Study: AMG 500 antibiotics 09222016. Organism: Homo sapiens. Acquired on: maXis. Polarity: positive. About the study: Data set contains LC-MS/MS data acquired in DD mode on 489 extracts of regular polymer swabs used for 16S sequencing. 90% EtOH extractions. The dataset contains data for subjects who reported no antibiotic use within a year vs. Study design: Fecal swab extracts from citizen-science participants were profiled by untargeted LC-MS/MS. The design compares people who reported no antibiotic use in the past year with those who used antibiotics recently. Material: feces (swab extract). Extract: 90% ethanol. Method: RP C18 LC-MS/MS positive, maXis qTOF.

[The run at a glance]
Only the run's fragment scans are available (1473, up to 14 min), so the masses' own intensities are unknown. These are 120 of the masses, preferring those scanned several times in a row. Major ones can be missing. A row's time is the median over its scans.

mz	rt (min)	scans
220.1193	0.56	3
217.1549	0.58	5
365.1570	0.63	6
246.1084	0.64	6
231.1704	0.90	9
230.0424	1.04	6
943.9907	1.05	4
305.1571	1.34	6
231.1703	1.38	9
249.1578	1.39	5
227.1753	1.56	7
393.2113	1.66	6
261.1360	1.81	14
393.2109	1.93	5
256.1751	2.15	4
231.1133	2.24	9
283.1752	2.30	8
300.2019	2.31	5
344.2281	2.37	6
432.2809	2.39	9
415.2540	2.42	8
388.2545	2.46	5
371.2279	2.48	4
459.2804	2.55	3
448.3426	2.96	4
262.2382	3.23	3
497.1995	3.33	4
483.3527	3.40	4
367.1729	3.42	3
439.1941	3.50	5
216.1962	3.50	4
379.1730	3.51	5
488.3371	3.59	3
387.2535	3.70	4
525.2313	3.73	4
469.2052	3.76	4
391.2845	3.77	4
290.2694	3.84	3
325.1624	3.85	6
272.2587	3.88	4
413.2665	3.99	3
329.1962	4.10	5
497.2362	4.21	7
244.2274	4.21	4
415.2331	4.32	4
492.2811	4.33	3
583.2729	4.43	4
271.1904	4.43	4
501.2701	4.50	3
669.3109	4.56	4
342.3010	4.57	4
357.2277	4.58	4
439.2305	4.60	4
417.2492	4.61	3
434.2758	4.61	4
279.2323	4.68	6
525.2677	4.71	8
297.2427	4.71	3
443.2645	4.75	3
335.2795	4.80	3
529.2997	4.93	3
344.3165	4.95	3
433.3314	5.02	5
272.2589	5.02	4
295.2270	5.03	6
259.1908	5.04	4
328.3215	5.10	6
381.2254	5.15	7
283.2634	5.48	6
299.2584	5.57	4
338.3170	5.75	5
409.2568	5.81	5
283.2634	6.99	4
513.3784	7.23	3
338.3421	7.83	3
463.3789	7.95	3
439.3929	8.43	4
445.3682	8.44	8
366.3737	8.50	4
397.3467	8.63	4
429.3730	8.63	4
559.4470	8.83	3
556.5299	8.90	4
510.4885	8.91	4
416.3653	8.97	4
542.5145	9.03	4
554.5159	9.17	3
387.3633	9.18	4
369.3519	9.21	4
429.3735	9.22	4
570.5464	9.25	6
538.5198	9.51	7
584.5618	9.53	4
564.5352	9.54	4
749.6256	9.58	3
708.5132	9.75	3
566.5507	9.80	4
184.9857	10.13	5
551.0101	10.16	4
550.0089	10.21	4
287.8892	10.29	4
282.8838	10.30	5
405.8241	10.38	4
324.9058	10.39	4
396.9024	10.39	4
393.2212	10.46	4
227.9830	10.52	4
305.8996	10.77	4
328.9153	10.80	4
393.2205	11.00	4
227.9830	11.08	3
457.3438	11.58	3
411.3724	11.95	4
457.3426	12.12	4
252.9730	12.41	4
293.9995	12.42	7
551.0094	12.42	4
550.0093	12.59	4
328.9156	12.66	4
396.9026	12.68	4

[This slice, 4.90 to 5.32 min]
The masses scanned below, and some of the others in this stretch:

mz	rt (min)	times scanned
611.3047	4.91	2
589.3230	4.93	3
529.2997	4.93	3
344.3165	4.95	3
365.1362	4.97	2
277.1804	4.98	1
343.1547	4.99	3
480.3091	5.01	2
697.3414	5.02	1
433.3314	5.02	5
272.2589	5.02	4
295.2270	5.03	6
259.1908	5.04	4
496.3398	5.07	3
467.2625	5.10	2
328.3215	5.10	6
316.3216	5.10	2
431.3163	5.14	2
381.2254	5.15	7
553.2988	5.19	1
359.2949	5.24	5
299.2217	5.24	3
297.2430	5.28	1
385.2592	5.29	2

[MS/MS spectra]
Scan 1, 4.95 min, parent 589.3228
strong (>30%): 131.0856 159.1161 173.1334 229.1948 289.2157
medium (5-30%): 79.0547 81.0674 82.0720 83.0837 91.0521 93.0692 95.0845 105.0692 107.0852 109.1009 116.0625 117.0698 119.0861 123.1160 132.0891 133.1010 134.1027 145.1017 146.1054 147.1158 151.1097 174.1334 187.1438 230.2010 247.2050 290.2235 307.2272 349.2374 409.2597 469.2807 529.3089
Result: Small ions: 159.1161 C12H15+, 133.1010 C10H13+, 131.0856 C10H11+, 117.0698 C9H9+, 109.1009 C8H13+, 107.0852 C8H11+, 105.0692 C8H9+, 93.0692 C7H9+. No formula scored well. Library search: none.

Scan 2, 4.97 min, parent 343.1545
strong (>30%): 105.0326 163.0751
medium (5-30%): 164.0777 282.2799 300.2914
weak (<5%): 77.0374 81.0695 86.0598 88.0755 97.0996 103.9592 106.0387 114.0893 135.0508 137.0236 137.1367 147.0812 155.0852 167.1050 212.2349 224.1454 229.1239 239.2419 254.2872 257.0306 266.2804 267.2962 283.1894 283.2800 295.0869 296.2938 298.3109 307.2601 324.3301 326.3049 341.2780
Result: [M+H]+ of C20H22O5; best candidate, uncertain: Di(propylene glycol) dibenzoate, CC(COCC(C)OC(=O)c1ccccc1)OC(=O)c1ccccc1. Confidence 0.57. Class: Benzene and substituted derivatives. A better scan would help confirm this.
Peak formulas, by exact mass: 163.0751 C10H11O2+; 105.0326 C7H5O+
Chance of each structure for C20H22O5 [M+H]+: Di(propylene glycol) dibenzoate, CC(COCC(C)OC(=O)c1ccccc1)OC(=O)c1ccccc1 (0.57); 2-(2-benzoyloxypropoxy)propyl benzoate, CC(COC(=O)c1ccccc1)OCC(C)OC(=O)c1ccccc1 (0.10); 3-(3-benzoyloxypropoxy)propyl benzoate, O=C(OCCCOCCCOC(=O)c1ccccc1)c1ccccc1 (0.09); 2-(1-benzoyloxypropan-2-yloxy)propyl benzoate, CC(COC(=O)c1ccccc1)OC(C)COC(=O)c1ccccc1 (0.08); none of these (0.16)

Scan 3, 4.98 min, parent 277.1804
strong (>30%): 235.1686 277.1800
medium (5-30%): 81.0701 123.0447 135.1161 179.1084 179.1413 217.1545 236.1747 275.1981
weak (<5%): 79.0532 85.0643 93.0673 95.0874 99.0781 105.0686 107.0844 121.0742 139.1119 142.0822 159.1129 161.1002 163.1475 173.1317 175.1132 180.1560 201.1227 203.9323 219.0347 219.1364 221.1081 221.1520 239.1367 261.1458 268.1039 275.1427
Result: The ion is C17H25O3+. Confidence 0.91.
Peak formulas, by exact mass: 277.1800 C17H25O3+ precursor; 235.1686 C15H23O2+; 173.1317 C13H17+; 163.1475 C12H19+; 139.1119 C9H15O+; 135.1161 C10H15+; 123.0447 C7H7O2+; 107.0844 C8H11+; 85.0643 C5H9O+; 81.0701 C6H9+; 79.0532 C6H7+

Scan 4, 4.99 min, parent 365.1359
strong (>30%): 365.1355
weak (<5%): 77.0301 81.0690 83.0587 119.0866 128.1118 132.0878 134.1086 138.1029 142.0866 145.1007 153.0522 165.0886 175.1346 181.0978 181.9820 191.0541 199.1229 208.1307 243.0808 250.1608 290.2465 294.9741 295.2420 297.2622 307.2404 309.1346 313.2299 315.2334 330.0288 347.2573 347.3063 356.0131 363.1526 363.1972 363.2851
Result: Elutes with scan 2, and the two masses fit one molecule, C20H22O5, as [M+H]+ there and [M+Na]+ here. So this ion is probably C20H22NaO5+.

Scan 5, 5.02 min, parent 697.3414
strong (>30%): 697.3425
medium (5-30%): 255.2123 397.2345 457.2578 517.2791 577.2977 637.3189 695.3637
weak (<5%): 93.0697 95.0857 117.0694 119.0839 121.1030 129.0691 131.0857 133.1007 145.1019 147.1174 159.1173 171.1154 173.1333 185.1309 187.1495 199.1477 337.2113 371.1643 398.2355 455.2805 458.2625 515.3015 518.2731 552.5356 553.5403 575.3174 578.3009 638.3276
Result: Losses from the precursor: C2H4O2 to 637.3189. Small ions: 133.1007 C10H13+, 131.0857 C10H11+, 129.0691 C10H9+, 117.0694 C9H9+, 95.0857 C7H11+, 93.0697 C7H9+. No formula scored well. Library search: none.

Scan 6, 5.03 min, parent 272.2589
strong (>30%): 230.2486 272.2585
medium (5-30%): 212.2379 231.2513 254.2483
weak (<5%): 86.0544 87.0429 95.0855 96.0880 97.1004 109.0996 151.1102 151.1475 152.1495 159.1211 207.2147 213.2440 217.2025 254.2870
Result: The ion is C16H34NO2+. A better scan would help confirm this.

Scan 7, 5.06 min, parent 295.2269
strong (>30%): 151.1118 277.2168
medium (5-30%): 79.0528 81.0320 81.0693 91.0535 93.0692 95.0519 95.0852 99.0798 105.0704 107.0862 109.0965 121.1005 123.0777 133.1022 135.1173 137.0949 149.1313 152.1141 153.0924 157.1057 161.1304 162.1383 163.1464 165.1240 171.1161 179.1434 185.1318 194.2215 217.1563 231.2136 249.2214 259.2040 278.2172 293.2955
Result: The ion is C18H31O3+.

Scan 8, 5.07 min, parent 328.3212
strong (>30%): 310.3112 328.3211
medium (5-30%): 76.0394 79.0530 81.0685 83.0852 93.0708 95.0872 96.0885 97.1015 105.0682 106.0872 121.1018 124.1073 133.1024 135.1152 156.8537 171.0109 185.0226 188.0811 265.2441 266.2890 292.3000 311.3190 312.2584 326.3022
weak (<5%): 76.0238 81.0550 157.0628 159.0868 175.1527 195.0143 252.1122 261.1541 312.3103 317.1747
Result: The ion is C20H42NO2+.

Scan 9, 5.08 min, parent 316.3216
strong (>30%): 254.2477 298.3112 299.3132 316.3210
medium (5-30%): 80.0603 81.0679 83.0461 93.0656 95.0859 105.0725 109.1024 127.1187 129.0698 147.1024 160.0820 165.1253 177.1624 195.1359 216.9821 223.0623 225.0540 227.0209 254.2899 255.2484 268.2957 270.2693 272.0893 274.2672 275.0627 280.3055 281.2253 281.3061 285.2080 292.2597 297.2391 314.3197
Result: The ion is C19H42NO2+.

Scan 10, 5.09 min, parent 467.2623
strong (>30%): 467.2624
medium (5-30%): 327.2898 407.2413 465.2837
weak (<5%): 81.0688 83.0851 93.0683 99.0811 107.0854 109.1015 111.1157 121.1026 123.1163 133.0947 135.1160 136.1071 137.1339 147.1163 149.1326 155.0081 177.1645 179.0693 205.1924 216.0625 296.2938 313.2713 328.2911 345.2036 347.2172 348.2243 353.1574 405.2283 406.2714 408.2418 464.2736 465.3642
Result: C23H40NaO8+; most likely C23H40O8 as [M+Na]+. No structure assigned. Confidence 0.92.
Peak formulas, by exact mass: 467.2624 C23H40NaO8+ precursor; 407.2413 C23H35O6+; 353.1574 C16H26NaO7+; 345.2036 C19H30NaO4+; 327.2898 C20H39O3+; 149.1326 C11H17+; 147.1163 C11H15+; 135.1160 C10H15+; 123.1163 C9H15+; 109.1015 C8H13+; 107.0854 C8H11+; 83.0851 C6H11+; 81.0688 C6H9+

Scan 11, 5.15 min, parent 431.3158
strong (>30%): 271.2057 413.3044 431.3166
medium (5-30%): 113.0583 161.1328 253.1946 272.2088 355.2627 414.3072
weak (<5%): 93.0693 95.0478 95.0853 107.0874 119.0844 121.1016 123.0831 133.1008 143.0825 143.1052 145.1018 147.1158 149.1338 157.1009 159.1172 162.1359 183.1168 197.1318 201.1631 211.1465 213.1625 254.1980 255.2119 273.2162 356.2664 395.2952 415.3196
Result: C27H43O4+; most likely C27H42O4 as [M+H]+. No structure assigned. Confidence 0.96. Class: Steroids and steroid derivatives.
Peak formulas, by exact mass: 431.3166 C27H43O4+ precursor; 413.3044 C27H41O3+; 355.2627 C24H35O2+; 271.2057 C19H27O+; 253.1946 C19H25+; 201.1631 C15H21+; 161.1328 C12H17+; 147.1158 C11H15+

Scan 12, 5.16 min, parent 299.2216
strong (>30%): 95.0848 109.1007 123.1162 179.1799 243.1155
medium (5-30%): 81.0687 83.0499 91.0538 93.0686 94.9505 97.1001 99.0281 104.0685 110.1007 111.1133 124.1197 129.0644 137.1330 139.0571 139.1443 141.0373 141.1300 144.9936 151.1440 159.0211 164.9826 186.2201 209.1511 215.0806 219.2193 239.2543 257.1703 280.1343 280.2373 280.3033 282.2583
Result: Tentative composition C17H31O4+. Confidence 0.88.
Peak formulas, by exact mass: 179.1799 C13H23+; 137.1330 C10H17+; 123.1162 C9H15+; 109.1007 C8H13+; 97.1001 C7H13+; 95.0848 C7H11+; 91.0538 C7H7+; 83.0499 C5H7O+

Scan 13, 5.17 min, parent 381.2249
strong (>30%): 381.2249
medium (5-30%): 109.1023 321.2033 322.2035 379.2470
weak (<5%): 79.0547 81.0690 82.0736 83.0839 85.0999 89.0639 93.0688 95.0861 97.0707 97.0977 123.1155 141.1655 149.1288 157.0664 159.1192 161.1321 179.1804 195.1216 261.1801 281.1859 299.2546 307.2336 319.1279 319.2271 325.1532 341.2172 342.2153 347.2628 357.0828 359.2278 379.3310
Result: Tentative composition C19H34NaO6+.

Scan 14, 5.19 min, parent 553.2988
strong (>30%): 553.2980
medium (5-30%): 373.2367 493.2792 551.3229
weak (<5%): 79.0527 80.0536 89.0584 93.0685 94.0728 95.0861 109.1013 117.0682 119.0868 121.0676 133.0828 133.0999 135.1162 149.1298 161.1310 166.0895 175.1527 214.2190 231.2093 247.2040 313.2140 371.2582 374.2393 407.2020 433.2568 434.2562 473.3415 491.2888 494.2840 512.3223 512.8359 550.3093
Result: The ion is C27H46NaO10+. Another ion of the same compound would help confirm this.

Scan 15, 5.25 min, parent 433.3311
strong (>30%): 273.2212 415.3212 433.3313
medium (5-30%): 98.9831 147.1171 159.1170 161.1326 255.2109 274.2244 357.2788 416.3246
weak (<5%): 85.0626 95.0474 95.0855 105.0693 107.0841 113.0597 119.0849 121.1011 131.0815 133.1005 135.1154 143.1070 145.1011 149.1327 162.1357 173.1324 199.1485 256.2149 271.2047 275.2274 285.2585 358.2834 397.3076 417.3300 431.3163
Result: The ion is C27H45O4+. Confidence 1.00.
Peak formulas, by exact mass: 433.3313 C27H45O4+ precursor; 415.3212 C27H43O3+; 357.2788 C24H37O2+; 273.2212 C19H29O+; 255.2109 C19H27+; 161.1326 C12H17+; 159.1170 C12H15+; 147.1171 C11H15+; 119.0849 C9H11+

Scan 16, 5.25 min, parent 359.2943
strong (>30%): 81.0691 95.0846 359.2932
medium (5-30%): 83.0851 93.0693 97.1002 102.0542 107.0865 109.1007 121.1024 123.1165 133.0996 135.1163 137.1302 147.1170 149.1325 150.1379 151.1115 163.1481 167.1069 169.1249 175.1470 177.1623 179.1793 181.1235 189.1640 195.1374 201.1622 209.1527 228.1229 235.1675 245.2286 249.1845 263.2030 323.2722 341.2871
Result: [M+H-H2O]+ of C24H40O3; best candidate, uncertain: Lithocholic acid, CC(CCC(=O)O)C1CCC2C3CCC4CC(O)CCC4(C)C3CCC12C. Confidence 0.58. Class: Steroids and steroid derivatives.
Peak formulas, by exact mass: 359.2932 C24H39O2+ precursor; 323.2722 C24H35+; 249.1845 C16H25O2+; 209.1527 C13H21O2+; 195.1374 C12H19O2+; 189.1640 C14H21+; 179.1793 C13H23+; 175.1470 C13H19+; 167.1069 C10H15O2+; 163.1481 C12H19+; 151.1115 C10H15O+; 149.1325 C11H17+; 147.1170 C11H15+; 135.1163 C10H15+; 123.1165 C9H15+; 109.1007 C8H13+; 97.1002 C7H13+; 95.0846 C7H11+; 93.0693 C7H9+; 83.0851 C6H11+; 81.0691 C6H9+
Chance of each structure for C24H40O3 [M+H-H2O]+: Lithocholic acid, CC(CCC(=O)O)C1CCC2C3CCC4CC(O)CCC4(C)C3CCC12C (0.58); CC(CCC(=O)O)C1CCC2C3CCC4CCCC(O)C4(C)C3CCC12C (0.04); 7alpha-Hydroxy-5beta-cholan-24-oic Acid, CC(CCC(=O)O)C1CCC2C3C(O)CC4CCCCC4(C)C3CCC12C (0.03); none of these (0.35)

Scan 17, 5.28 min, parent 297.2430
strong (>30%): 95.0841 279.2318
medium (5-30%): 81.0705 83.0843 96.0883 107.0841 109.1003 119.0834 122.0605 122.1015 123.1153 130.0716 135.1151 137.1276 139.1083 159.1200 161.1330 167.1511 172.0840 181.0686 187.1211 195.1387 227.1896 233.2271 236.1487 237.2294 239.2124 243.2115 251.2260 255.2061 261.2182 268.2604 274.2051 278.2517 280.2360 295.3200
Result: The ion is C18H33O3+.

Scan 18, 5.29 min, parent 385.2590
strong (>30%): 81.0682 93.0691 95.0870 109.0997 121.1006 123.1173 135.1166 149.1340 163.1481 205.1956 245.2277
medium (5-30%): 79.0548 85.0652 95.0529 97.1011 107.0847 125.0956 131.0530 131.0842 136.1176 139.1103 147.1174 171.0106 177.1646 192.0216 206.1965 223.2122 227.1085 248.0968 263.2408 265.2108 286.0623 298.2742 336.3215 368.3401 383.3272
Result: Tentative composition C21H37O6+. A better scan would help confirm this.

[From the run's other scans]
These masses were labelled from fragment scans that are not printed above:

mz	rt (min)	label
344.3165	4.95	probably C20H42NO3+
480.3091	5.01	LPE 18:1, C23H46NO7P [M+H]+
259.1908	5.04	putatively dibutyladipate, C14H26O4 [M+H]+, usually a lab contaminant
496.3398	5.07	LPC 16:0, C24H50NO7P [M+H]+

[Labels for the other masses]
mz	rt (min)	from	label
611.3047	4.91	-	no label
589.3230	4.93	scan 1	no label
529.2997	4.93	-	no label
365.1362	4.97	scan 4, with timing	probably [M+Na]+ of the molecule that gives 343.1547 (tentatively Di(propylene glycol) dibenzoate), usually a lab contaminant
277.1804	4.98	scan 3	C17H25O3+
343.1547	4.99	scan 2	tentatively Di(propylene glycol) dibenzoate, C20H22O5 [M+H]+, usually a lab contaminant
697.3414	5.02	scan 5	no label
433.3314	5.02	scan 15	C27H45O4+
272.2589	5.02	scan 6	probably C16H34NO2+
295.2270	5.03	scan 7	probably C18H31O3+
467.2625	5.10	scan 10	probably C23H40O8 [M+Na]+
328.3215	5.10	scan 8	probably C20H42NO2+
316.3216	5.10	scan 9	probably C19H42NO2+
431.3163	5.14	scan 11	probably C27H42O4 [M+H]+
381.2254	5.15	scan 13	tentatively C19H34NaO6+
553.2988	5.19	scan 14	probably C27H46NaO10+
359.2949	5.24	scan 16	tentatively Lithocholic acid, C24H40O3 [M+H-H2O]+
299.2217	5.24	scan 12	tentatively C17H31O4+
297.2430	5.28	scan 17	probably C18H33O3+
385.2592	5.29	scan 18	tentatively C21H37O6+

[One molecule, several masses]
- At 4.99 min, 2 masses probably come from one molecule, tentatively Di(propylene glycol) dibenzoate (C20H22O5), usually a lab contaminant: 343.1547 [M+H]+ and 365.1362 [M+Na]+.